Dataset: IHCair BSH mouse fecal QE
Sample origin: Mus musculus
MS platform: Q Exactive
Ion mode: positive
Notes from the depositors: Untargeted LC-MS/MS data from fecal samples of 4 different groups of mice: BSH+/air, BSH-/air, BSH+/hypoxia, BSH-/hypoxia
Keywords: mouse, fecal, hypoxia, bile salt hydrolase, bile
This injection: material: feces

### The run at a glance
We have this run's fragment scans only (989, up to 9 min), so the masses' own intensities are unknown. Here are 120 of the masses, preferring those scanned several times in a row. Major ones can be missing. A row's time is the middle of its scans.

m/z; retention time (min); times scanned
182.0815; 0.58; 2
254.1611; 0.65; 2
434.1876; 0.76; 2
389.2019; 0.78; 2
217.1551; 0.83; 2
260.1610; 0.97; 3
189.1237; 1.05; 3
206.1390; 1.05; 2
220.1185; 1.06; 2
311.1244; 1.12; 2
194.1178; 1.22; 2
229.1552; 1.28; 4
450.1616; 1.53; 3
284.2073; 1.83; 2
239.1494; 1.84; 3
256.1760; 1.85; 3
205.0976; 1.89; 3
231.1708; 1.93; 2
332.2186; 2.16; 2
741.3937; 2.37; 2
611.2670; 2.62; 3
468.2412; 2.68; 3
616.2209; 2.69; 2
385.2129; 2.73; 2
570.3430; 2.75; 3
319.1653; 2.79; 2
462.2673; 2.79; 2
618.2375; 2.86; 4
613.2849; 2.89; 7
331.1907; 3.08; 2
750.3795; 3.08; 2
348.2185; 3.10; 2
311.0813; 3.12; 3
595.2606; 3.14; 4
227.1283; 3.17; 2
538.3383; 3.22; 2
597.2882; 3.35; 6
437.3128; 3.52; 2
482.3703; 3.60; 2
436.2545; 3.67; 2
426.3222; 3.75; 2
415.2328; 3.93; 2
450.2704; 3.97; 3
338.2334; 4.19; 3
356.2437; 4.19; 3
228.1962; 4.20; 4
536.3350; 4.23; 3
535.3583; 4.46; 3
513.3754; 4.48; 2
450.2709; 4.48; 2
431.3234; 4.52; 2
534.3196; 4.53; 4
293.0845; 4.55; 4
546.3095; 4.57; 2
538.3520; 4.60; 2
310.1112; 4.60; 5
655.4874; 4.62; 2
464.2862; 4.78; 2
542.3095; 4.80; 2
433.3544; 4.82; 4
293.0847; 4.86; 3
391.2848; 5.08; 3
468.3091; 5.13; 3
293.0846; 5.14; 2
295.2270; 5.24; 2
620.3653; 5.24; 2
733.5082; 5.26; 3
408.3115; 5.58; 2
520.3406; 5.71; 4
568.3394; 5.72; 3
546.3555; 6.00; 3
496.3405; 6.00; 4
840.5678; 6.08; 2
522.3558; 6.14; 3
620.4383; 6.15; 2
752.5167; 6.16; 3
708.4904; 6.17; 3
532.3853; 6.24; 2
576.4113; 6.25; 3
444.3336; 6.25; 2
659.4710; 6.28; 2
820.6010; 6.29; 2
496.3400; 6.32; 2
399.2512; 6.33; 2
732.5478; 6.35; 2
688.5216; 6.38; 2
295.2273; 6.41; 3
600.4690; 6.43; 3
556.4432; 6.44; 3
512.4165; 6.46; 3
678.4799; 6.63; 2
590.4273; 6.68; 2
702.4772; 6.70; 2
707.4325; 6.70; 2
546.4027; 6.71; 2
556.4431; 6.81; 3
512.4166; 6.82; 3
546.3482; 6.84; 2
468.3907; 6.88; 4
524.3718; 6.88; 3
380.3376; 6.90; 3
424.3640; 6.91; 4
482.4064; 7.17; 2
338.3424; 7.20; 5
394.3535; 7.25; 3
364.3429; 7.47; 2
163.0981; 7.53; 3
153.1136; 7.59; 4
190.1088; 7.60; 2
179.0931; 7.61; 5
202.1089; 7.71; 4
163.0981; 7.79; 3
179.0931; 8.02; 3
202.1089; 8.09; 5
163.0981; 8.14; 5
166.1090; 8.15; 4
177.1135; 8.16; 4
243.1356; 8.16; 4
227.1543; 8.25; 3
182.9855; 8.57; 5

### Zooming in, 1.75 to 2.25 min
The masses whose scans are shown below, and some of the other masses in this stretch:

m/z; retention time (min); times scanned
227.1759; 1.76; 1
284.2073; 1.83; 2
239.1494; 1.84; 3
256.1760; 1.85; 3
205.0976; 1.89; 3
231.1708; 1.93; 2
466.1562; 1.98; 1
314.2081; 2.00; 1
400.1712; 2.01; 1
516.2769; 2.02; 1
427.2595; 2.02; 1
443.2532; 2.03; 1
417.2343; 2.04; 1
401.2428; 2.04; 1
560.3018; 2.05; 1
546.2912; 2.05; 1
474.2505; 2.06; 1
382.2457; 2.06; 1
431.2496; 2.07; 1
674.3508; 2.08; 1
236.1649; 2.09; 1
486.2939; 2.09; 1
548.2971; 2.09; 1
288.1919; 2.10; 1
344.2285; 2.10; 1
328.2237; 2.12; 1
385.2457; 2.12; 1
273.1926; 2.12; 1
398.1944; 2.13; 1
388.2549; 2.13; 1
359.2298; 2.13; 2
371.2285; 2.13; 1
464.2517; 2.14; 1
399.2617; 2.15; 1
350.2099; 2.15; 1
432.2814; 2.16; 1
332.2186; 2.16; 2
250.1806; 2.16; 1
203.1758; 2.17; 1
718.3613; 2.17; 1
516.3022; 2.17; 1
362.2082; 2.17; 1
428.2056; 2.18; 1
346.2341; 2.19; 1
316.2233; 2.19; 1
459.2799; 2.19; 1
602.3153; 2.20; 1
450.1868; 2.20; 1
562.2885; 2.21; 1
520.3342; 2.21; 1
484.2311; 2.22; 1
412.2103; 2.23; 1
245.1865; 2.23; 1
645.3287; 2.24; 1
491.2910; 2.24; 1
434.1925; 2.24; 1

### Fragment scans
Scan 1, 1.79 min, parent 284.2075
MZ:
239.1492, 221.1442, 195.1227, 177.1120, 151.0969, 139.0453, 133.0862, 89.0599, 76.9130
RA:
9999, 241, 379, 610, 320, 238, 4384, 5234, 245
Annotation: [M+NH4]+ of C12H26O6; best candidate, uncertain: 3,6,9,12,15-Pentaoxaheptadecan-1-ol, CCOCCOCCOCCOCCOCCO.
Annotated peaks:
  89.0599 C4H9O2+
  133.0862 C6H13O3+
  239.1492 C10H23O6+
Structure candidates for C12H26O6 [M+NH4]+, most likely first:
  54% 3,6,9,12,15-Pentaoxaheptadecan-1-ol, CCOCCOCCOCCOCCOCCO
  46% not listed

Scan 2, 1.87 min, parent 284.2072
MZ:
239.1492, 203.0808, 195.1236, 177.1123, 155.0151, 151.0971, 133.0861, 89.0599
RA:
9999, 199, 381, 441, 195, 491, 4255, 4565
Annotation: [M+NH4]+ of C12H26O6; best candidate, uncertain: 3,6,9,12,15-Pentaoxaheptadecan-1-ol, CCOCCOCCOCCOCCOCCO.
Annotated peaks:
  89.0599 C4H9O2+
  133.0861 C6H13O3+
  151.0971 C6H15O4+
  239.1492 C10H23O6+
Structure candidates for C12H26O6 [M+NH4]+, most likely first:
  54% 3,6,9,12,15-Pentaoxaheptadecan-1-ol, CCOCCOCCOCCOCCOCCO
  46% not listed

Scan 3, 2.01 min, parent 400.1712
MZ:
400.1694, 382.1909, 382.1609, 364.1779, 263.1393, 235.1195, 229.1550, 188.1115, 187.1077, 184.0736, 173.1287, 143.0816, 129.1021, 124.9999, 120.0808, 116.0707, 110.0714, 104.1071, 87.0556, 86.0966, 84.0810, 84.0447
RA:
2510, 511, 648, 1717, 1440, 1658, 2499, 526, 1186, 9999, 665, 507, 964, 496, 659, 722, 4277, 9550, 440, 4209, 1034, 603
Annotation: Candidate ion formulas, none certain: C17H26N3O8+ 0.18. Fragments with one fitting formula: 173.1287 C8H17N2O2+, 143.0816 C6H11N2O2+, 120.0808 C8H10N+, 116.0707 C5H10NO2+, 110.0714 C5H8N3+, 104.1071 C5H14NO+, 86.0966 C5H12N+, 84.0810 C5H10N+, 84.0447 C4H6NO+. Possible markers: 110.0714 (histidine immonium), 104.1071 (choline).

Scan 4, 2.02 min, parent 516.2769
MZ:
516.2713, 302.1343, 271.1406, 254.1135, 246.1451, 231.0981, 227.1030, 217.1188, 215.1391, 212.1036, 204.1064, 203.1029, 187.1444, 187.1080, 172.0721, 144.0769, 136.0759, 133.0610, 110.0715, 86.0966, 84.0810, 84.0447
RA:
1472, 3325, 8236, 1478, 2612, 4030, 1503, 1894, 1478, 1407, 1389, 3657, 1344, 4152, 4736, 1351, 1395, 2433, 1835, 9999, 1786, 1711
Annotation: Fragments with one fitting formula: 172.0721 C6H10N3O3+, 144.0769 C5H10N3O2+, 136.0759 C8H10NO+, 110.0715 C5H8N3+, 86.0966 C5H12N+, 84.0810 C5H10N+, 84.0447 C4H6NO+. Possible markers: 110.0715 (histidine immonium), 86.0966 (leucine or isoleucine immonium), 84.0810 (lysine or pipecolate immonium).

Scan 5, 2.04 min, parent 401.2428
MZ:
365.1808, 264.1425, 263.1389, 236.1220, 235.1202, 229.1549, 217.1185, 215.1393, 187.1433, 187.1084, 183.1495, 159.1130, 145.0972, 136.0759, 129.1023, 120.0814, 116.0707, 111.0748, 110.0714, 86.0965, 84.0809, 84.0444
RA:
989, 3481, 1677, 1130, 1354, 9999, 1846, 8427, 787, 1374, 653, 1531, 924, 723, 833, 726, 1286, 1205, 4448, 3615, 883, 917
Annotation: Fragments with one fitting formula: 159.1130 C7H15N2O2+, 145.0972 C6H13N2O2+, 136.0759 C8H10NO+, 129.1023 C6H13N2O+, 120.0814 C8H10N+, 116.0707 C5H10NO2+, 110.0714 C5H8N3+, 86.0965 C5H12N+, 84.0809 C5H10N+, 84.0444 C4H6NO+. Possible markers: 110.0714 (histidine immonium), 86.0965 (leucine or isoleucine immonium).

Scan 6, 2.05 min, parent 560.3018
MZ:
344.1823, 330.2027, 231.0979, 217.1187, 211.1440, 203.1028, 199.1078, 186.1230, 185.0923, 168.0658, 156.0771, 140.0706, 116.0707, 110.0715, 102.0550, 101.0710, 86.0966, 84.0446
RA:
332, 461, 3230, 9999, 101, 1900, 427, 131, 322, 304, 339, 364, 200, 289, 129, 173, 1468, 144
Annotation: Candidate ion formulas, none certain: C26H46N3O8S+ 0.15. Fragments with one fitting formula: 86.0966 C5H12N+.

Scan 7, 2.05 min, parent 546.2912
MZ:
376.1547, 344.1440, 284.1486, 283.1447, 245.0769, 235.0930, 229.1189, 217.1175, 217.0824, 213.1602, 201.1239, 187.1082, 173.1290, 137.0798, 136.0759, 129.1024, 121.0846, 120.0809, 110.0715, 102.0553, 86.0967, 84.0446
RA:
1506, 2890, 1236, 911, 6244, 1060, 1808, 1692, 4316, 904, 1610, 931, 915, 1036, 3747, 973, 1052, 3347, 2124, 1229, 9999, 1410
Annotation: Fragments with one fitting formula: 173.1290 C8H17N2O2+, 136.0759 C8H10NO+, 129.1024 C6H13N2O+, 120.0809 C8H10N+, 110.0715 C5H8N3+, 102.0553 C4H8NO2+, 86.0967 C5H12N+, 84.0446 C4H6NO+. Possible markers: 136.0759 (tyrosine immonium), 120.0809 (phenylalanine immonium), 110.0715 (histidine immonium).

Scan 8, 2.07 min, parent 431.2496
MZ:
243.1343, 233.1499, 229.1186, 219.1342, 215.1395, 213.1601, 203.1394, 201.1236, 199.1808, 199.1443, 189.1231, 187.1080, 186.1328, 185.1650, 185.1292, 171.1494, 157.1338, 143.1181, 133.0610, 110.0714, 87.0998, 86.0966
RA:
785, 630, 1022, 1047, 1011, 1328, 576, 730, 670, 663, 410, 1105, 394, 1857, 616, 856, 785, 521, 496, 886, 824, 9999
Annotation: Ion C19H35N4O7+, likely [M+H]+ of C19H34N4O7; structure open.
Annotated peaks:
  86.0966 C5H12N+
  110.0714 C5H8N3+
  133.0610 C4H9N2O3+
  143.1181 C7H15N2O+
  157.1338 C8H17N2O+
  171.1494 C9H19N2O+
  185.1292 C9H17N2O2+
  185.1650 C10H21N2O+
  187.1080 C8H15N2O3+
  189.1231 C8H17N2O3+
  199.1443 C10H19N2O2+
  199.1808 C11H23N2O+
  201.1236 C9H17N2O3+
  203.1394 C9H19N2O3+
  213.1601 C11H21N2O2+
  215.1395 C10H19N2O3+
  219.1342 C9H19N2O4+
  229.1186 C10H17N2O4+
  233.1499 C10H21N2O4+
  243.1343 C11H19N2O4+

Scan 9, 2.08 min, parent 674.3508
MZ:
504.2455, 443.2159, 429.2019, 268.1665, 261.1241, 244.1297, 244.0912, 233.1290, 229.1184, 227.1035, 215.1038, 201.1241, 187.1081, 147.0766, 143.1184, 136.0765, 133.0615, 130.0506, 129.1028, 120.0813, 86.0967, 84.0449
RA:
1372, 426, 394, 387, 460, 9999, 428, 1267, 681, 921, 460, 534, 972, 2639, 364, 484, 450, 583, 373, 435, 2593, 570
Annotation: Ion C30H49N7NaO9+, likely [M+Na]+ of C30H49N7O9; structure open. Another ion of the same compound would help confirm this.
Annotated peaks:
  84.0449 C4H6NO+
  86.0967 C5H12N+
  120.0813 C8H10N+
  130.0506 C5H8NO3+
  133.0615 C4H9N2O3+
  136.0765 C8H10NO+
  147.0766 C5H11N2O3+
  187.1081 C8H15N2O3+
  201.1241 C9H17N2O3+
  233.1290 C13H17N2O2+
  244.1297 C10H18N3O4+
  261.1241 C14H17N2O3+

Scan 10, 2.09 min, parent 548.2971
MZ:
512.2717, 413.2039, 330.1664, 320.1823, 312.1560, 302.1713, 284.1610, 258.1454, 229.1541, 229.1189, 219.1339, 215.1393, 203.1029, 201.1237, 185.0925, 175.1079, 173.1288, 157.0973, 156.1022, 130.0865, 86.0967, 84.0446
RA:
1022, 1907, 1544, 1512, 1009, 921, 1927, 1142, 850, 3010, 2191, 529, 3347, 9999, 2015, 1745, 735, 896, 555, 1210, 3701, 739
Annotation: Candidate ion formulas, none certain: C28H42N3O8+ 0.73. The first would be C28H41N3O8 as [M+H]+. Under C28H42N3O8+: assigned ions: 330.1664 C14H24N3O6+, 320.1823 C13H26N3O6+, 312.1560 C14H22N3O5+, 302.1713 C13H24N3O5+, 284.1610 C13H22N3O4+, 258.1454 C11H20N3O4+, 229.1541 C11H21N2O3+, 229.1189 C10H17N2O4+, 219.1339 C9H19N2O4+, 215.1393 C10H19N2O3+, 203.1029 C8H15N2O4+, 201.1237 C9H17N2O3+, 185.0925 C8H13N2O3+, 175.1079 C7H15N2O3+, 173.1288 C8H17N2O2+, 157.0973 C7H13N2O2+, 156.1022 C8H14NO2+, 130.0865 C6H12NO2+, 86.0967 C5H12N+, 84.0446 C4H6NO+.

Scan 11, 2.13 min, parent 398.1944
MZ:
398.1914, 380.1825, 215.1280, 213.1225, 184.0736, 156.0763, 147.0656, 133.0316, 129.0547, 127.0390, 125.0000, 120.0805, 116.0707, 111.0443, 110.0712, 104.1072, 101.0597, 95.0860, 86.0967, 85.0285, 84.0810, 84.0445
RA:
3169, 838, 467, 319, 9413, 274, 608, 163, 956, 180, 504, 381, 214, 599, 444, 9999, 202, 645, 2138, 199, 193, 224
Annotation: A weak lead: LPC 8:1;O, C16H32NO8P, [M+H]+.
Annotated peaks:
  86.0967 C5H12N+
  95.0860 C7H11+
  104.1072 C5H14NO+
  111.0443 C6H7O2+
  125.0000 C2H6O4P+
  129.0547 C6H9O3+
  147.0656 C6H11O4+
  184.0736 C5H15NO4P+
  215.1280 C11H19O4+
  380.1825 C16H31NO7P+
  398.1914 precursor

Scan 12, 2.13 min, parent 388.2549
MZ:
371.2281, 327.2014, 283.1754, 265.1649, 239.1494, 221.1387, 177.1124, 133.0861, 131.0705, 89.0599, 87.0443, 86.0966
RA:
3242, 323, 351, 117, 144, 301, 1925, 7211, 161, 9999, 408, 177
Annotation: [M+NH4]+ of C16H34O9: Octaethylene glycol, OCCOCCOCCOCCOCCOCCOCCOCCO.
Annotated peaks:
  87.0443 C4H7O2+
  89.0599 C4H9O2+
  133.0861 C6H13O3+
  177.1124 C8H17O4+
  371.2281 C16H35O9+
Structure candidates for C16H34O9 [M+NH4]+, most likely first:
  92% Octaethylene glycol, OCCOCCOCCOCCOCCOCCOCCOCCO
  8% not listed

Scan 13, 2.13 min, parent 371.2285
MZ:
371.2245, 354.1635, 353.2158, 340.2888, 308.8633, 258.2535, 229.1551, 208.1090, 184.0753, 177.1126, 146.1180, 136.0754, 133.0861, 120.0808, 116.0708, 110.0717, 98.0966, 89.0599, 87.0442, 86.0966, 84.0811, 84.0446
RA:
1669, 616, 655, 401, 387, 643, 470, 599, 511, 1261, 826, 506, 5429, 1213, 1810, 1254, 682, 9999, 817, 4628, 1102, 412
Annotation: Elutes with scan 12, and the two masses fit one molecule, C16H34O9, as [M+NH4]+ there and [M+H]+ here. From this scan alone: Candidate ion formulas, none certain: C17H31N4O5+ 0.08. Fragments with one fitting formula: 146.1180 C7H16NO2+, 133.0861 C6H13O3+, 120.0808 C8H10N+, 116.0708 C5H10NO2+, 110.0717 C5H8N3+, 98.0966 C6H12N+, 89.0599 C4H9O2+, 87.0442 C4H7O2+, 86.0966 C5H12N+, 84.0811 C5H10N+. Possible markers: 133.0861 (polyethylene glycol unit), 89.0599 (polyethylene glycol unit).

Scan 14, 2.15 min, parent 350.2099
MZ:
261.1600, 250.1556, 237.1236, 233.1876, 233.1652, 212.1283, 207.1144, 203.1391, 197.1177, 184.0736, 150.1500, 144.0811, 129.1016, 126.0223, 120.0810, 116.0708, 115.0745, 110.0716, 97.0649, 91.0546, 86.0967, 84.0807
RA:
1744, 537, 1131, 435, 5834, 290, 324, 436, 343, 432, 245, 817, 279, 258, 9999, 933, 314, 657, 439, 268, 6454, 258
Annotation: [M+H]+ of C18H27N3O4; a weak lead is Phe-Ile-Ala, CCC(C)C(NC(=O)C(N)Cc1ccccc1)C(=O)NC(C)C(=O)O or something close to it.
Annotated peaks:
  86.0967 C5H12N+
  97.0649 C6H9O+
  110.0716 C5H8N3+
  116.0708 C5H10NO2+
  120.0810 C8H10N+
  144.0811 C10H10N+
  203.1391 C9H19N2O3+
  233.1652 C14H21N2O+
  237.1236 C12H17N2O3+
  250.1556 C13H20N3O2+
  261.1600 C15H21N2O2+
Structure candidates for C18H27N3O4 [M+H]+, most likely first:
  6% Phe-Ile-Ala, CCC(C)C(NC(=O)C(N)Cc1ccccc1)C(=O)NC(C)C(=O)O
  6% Leu-Phe-Ala, CC(C)CC(N)C(=O)NC(Cc1ccccc1)C(=O)NC(C)C(=O)O
  4% Ile-Phe-Ala, CCC(C)C(N)C(=O)NC(Cc1ccccc1)C(=O)NC(C)C(=O)O
  3% Phe-Ala-Ile, CCC(C)C(NC(=O)C(C)NC(=O)C(N)Cc1ccccc1)C(=O)O
  81% not listed

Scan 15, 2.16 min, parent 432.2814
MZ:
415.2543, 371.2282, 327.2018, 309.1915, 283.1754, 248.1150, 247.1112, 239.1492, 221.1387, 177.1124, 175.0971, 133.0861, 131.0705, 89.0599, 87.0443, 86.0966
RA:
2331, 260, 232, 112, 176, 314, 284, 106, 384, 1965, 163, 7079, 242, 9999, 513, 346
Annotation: [M+NH4]+ of C18H38O10, probably Nonaethylene glycol, OCCOCCOCCOCCOCCOCCOCCOCCOCCO.
Annotated peaks:
  87.0443 C4H7O2+
  89.0599 C4H9O2+
  133.0861 C6H13O3+
  177.1124 C8H17O4+
  415.2543 C18H39O10+
Structure candidates for C18H38O10 [M+NH4]+, most likely first:
  88% Nonaethylene glycol, OCCOCCOCCOCCOCCOCCOCCOCCOCCO
  12% not listed

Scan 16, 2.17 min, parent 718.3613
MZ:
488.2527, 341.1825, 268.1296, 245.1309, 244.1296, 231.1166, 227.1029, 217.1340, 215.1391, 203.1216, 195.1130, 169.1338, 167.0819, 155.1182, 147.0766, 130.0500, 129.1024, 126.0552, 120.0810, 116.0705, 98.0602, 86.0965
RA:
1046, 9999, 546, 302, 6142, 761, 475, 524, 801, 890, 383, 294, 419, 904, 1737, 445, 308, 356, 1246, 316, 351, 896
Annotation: [M+H]+ of C34H51N7O8S; a weak lead is CSCCC(NC(=O)C(N)C(C)C)C(=O)NC(Cc1ccccc1)C(=O)N1CCCC1C(=O)N1CCCC1C(=O)NC(CCC(N)=O)C(=O)O or something close to it.
Annotated peaks:
  86.0965 C5H12N+
  120.0810 C8H10N+
  130.0500 C5H8NO3+
  147.0766 C5H11N2O3+
  155.1182 C8H15N2O+
  167.0819 C8H11N2O2+
  203.1216 C9H19N2OS+
  215.1391 C10H19N2O3+
  217.1340 C13H17N2O+
  227.1029 C10H15N2O4+
  244.1296 C10H18N3O4+
  268.1296 C12H18N3O4+
  341.1825 C15H25N4O5+

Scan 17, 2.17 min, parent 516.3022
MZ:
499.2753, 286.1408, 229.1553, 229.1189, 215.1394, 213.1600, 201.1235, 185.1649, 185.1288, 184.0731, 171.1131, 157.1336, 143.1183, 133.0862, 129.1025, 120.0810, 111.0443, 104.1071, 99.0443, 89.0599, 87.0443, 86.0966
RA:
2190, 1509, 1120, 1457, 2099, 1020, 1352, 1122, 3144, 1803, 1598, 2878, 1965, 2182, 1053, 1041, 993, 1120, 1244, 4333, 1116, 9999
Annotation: Candidate ion formulas, none certain: C23H42N5O8+ 0.31. Neutral losses: NH3 to 499.2753. Fragments with one fitting formula: 171.1131 C8H15N2O2+, 157.1336 C8H17N2O+, 143.1183 C7H15N2O+, 133.0862 C6H13O3+, 129.1025 C6H13N2O+, 120.0810 C8H10N+, 111.0443 C6H7O2+, 104.1071 C5H14NO+, 99.0443 C5H7O2+, 89.0599 C4H9O2+, 87.0443 C4H7O2+, 86.0966 C5H12N+. Possible markers: 133.0862 (polyethylene glycol unit), 89.0599 (polyethylene glycol unit).

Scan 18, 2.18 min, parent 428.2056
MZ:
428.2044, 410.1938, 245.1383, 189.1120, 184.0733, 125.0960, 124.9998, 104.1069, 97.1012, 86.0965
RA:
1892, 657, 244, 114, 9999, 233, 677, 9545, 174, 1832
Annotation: Probably LPC 9:1;O2, C17H34NO9P, as [M+H]+.
Annotated peaks:
  86.0965 C5H12N+
  104.1069 C5H14NO+
  124.9998 C2H6O4P+
  184.0733 C5H15NO4P+
  410.1938 C17H33NO8P+
  428.2044 precursor

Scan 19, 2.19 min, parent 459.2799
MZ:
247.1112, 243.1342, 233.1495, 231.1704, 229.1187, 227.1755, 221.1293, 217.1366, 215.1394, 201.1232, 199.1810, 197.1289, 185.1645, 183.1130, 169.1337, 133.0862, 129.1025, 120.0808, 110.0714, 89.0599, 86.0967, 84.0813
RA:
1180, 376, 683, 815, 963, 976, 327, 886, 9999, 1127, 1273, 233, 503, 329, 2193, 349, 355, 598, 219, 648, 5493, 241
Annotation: Best ion formula, uncertain: C21H39N4O7+.
Annotated peaks:
  86.0967 C5H12N+
  89.0599 C4H9O2+
  120.0808 C8H10N+
  169.1337 C9H17N2O+
  185.1645 C10H21N2O+
  199.1810 C11H23N2O+
  201.1232 C9H17N2O3+
  215.1394 C10H19N2O3+
  227.1755 C12H23N2O2+
  229.1187 C10H17N2O4+
  231.1704 C11H23N2O3+
  233.1495 C10H21N2O4+

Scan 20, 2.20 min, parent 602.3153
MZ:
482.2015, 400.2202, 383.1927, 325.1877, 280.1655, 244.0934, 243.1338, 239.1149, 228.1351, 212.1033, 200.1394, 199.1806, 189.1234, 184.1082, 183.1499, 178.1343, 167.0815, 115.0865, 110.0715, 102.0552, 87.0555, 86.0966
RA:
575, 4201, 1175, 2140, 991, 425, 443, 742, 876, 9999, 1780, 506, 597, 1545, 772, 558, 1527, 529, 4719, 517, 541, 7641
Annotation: Ion C25H44N7O10+, likely [M+H]+ of C25H43N7O10; structure open. This scan alone may not settle the call.
Annotated peaks:
  86.0966 C5H12N+
  87.0555 C3H7N2O+
  102.0552 C4H8NO2+
  110.0715 C5H8N3+
  115.0865 C5H11N2O+
  167.0815 C8H11N2O2+
  178.1343 C10H16N3+
  183.1499 C10H19N2O+
  184.1082 C8H14N3O2+
  189.1234 C8H17N2O3+
  199.1806 C11H23N2O+
  200.1394 C9H18N3O2+
  212.1033 C9H14N3O3+
  228.1351 C10H18N3O3+
  239.1149 C10H15N4O3+
  243.1338 C11H19N2O4+
  244.0934 C9H14N3O5+
  280.1655 C14H22N3O3+
  325.1877 C15H25N4O4+
  400.2202 C17H30N5O6+

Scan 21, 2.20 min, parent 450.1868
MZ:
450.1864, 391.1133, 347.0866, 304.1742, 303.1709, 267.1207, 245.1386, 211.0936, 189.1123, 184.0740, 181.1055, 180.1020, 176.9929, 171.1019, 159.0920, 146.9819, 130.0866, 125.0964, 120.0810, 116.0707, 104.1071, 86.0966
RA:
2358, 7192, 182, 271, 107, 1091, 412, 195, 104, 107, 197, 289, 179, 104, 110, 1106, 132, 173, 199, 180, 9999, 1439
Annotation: Elutes with scan 18, and the two masses fit one molecule, C17H34NO9P, as [M+H]+ there and [M+Na]+ here. A weak lead: LPC 9:1;O2, C17H34NO9P, [M+Na]+.
Annotated peaks:
  86.0966 C5H12N+
  104.1071 C5H14NO+
  146.9819 C2H5NaO4P+
  245.1386 C12H21O5+
  267.1207 C12H20NaO5+
  391.1133 C14H25NaO9P+
  450.1864 precursor

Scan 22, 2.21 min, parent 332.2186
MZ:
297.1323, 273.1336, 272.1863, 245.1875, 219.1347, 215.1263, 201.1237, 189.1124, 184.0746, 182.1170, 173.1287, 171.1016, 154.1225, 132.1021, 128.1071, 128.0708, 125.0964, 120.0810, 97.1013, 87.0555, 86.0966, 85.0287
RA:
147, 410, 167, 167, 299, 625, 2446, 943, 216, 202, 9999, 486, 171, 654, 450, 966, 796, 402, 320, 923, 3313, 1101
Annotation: Ion C15H30N3O5+, likely [M+H]+ of C15H29N3O5; structure open.
Annotated peaks:
  85.0287 C4H5O2+
  86.0966 C5H12N+
  87.0555 C3H7N2O+
  120.0810 C8H10N+
  125.0964 C8H13O+
  128.0708 C6H10NO2+
  128.1071 C7H14NO+
  132.1021 C6H14NO2+
  171.1016 C9H15O3+
  173.1287 C8H17N2O2+
  189.1124 C9H17O4+
  201.1237 C9H17N2O3+
Structure candidates for C15H29N3O5 [M+H]+, most likely first:
  16% Ser-Ile-Ile, CCC(C)C(NC(=O)C(NC(=O)C(N)CO)C(C)CC)C(=O)O
  10% Ser-Ile-Leu, CCC(C)C(NC(=O)C(N)CO)C(=O)NC(CC(C)C)C(=O)O
  4% Ser-Leu-Leu, CC(C)CC(NC(=O)C(CC(C)C)NC(=O)C(N)CO)C(=O)O
  4% Ser-Leu-Ile, CCC(C)C(NC(=O)C(CC(C)C)NC(=O)C(N)CO)C(=O)O
  66% not listed

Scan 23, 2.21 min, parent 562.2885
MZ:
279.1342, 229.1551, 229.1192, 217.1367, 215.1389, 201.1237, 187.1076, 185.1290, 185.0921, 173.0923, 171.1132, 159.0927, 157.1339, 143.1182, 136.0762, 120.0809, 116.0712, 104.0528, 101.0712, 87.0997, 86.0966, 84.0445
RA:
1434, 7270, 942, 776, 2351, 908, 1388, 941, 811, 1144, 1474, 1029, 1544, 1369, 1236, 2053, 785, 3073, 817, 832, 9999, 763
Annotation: Fragments with one fitting formula: 173.0923 C7H13N2O3+, 171.1132 C8H15N2O2+, 157.1339 C8H17N2O+, 143.1182 C7H15N2O+, 136.0762 C8H10NO+, 120.0809 C8H10N+, 116.0712 C5H10NO2+, 101.0712 C4H9N2O+, 86.0966 C5H12N+, 84.0445 C4H6NO+. Possible markers: 120.0809 (phenylalanine immonium).

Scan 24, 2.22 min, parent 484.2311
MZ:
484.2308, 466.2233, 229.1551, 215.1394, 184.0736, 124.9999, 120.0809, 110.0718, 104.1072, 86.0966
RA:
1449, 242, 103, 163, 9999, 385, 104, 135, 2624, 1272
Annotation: Ion C20H39NO10P+, likely [M+H]+ of C20H38NO10P; structure open.
Annotated peaks:
  86.0966 C5H12N+
  104.1072 C5H14NO+
  184.0736 C5H15NO4P+
  484.2308 precursor
Structure candidates for C20H38NO10P [M+H]+, most likely first:
  4% CCCCCC(=O)OCC(COP(=O)([O-])OCC[N+](C)(C)C)OC(=O)CCCCC(=O)O (in silico)
  4% CCCCCCC(=O)OCC(COP(=O)([O-])OCC[N+](C)(C)C)OC(=O)CCCC(=O)O (in silico)
  3% CCCCCC(=O)OC(COC(=O)CCCCC(=O)O)COP(=O)([O-])OCC[N+](C)(C)C (in silico)
  89% not listed

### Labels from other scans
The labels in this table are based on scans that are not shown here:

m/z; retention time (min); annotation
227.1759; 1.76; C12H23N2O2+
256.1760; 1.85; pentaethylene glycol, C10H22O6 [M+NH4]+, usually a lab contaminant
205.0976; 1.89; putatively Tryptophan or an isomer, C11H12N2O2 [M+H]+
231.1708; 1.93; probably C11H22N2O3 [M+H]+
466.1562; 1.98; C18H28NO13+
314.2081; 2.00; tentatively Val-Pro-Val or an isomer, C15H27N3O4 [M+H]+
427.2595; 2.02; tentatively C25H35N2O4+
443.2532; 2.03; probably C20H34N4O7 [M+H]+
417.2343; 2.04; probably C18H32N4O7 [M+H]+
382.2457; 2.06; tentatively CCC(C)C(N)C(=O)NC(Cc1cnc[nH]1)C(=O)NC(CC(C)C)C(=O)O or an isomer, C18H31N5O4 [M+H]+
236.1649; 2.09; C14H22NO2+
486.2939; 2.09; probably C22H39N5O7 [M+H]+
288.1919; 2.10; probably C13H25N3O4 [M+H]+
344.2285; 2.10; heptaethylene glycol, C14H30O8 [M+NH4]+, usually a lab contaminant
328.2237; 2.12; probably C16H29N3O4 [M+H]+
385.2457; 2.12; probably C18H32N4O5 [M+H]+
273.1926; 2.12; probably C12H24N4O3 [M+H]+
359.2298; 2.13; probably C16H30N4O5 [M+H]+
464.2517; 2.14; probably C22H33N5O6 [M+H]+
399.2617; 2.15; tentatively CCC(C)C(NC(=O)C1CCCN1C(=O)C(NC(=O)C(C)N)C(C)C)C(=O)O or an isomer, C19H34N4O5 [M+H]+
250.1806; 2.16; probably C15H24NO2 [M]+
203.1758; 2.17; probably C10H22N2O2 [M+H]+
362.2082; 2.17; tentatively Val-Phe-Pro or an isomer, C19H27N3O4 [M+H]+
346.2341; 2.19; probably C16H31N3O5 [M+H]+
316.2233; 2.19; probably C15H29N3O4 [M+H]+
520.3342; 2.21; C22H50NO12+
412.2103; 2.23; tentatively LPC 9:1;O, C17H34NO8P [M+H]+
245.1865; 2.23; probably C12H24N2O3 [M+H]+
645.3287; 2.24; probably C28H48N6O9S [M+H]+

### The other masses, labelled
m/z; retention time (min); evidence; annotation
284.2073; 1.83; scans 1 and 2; tentatively 3,6,9,12,15-Pentaoxaheptadecan-1-ol, C12H26O6 [M+NH4]+, usually a lab contaminant
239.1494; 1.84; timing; probably [M+H]+ of the molecule that gives 256.1760 (pentaethylene glycol), usually a lab contaminant
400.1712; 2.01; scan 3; unlabelled
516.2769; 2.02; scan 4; unlabelled
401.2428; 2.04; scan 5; unlabelled
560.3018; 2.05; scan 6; unlabelled
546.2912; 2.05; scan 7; unlabelled
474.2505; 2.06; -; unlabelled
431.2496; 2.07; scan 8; probably C19H34N4O7 [M+H]+
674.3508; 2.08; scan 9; probably C30H49N7O9 [M+Na]+
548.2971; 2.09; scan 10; unlabelled
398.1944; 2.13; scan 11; tentatively LPC 8:1;O, C16H32NO8P [M+H]+
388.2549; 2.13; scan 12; Octaethylene glycol, C16H34O9 [M+NH4]+, usually a lab contaminant
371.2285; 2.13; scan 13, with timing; probably [M+H]+ of the molecule that gives 388.2549 (Octaethylene glycol), usually a lab contaminant
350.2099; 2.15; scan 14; tentatively Phe-Ile-Ala or an isomer, C18H27N3O4 [M+H]+
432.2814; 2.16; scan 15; likely Nonaethylene glycol, C18H38O10 [M+NH4]+, usually a lab contaminant
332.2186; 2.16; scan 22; probably C15H29N3O5 [M+H]+
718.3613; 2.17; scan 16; tentatively CSCCC(NC(=O)C(N)C(C)C)C(=O)NC(Cc1ccccc1)C(=O)N1CCCC1C(=O)N1CCCC1C(=O)NC(CCC(N)=O)C(=O)O or an isomer, C34H51N7O8S [M+H]+
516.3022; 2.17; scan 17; unlabelled
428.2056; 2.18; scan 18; likely LPC 9:1;O2, C17H34NO9P [M+H]+
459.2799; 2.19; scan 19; tentatively C21H39N4O7+
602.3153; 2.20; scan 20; probably C25H43N7O10 [M+H]+
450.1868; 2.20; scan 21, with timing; probably [M+Na]+ of the molecule that gives 428.2056 (likely LPC 9:1;O2)
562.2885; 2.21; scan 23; unlabelled
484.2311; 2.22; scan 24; probably C20H38NO10P [M+H]+
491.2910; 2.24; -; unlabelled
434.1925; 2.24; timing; probably [M+Na]+ of the molecule that gives 412.2103 (tentatively LPC 9:1;O)

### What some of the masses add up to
- At 1.85 min, 2 masses probably come from one molecule, pentaethylene glycol (C10H22O6), usually a lab contaminant: 256.1760 [M+NH4]+ and 239.1494 [M+H]+.
- At 2.13 min, 2 masses probably come from one molecule, Octaethylene glycol (C16H34O9), usually a lab contaminant: 388.2549 [M+NH4]+ and 371.2285 [M+H]+.
- At 2.18 min, 2 masses probably come from one molecule, likely LPC 9:1;O2 (C17H34NO9P): 428.2056 [M+H]+ and 450.1868 [M+Na]+.
- At 2.23 min, 2 masses probably come from one molecule, tentatively LPC 9:1;O (C17H34NO8P): 412.2103 [M+H]+ and 434.1925 [M+Na]+.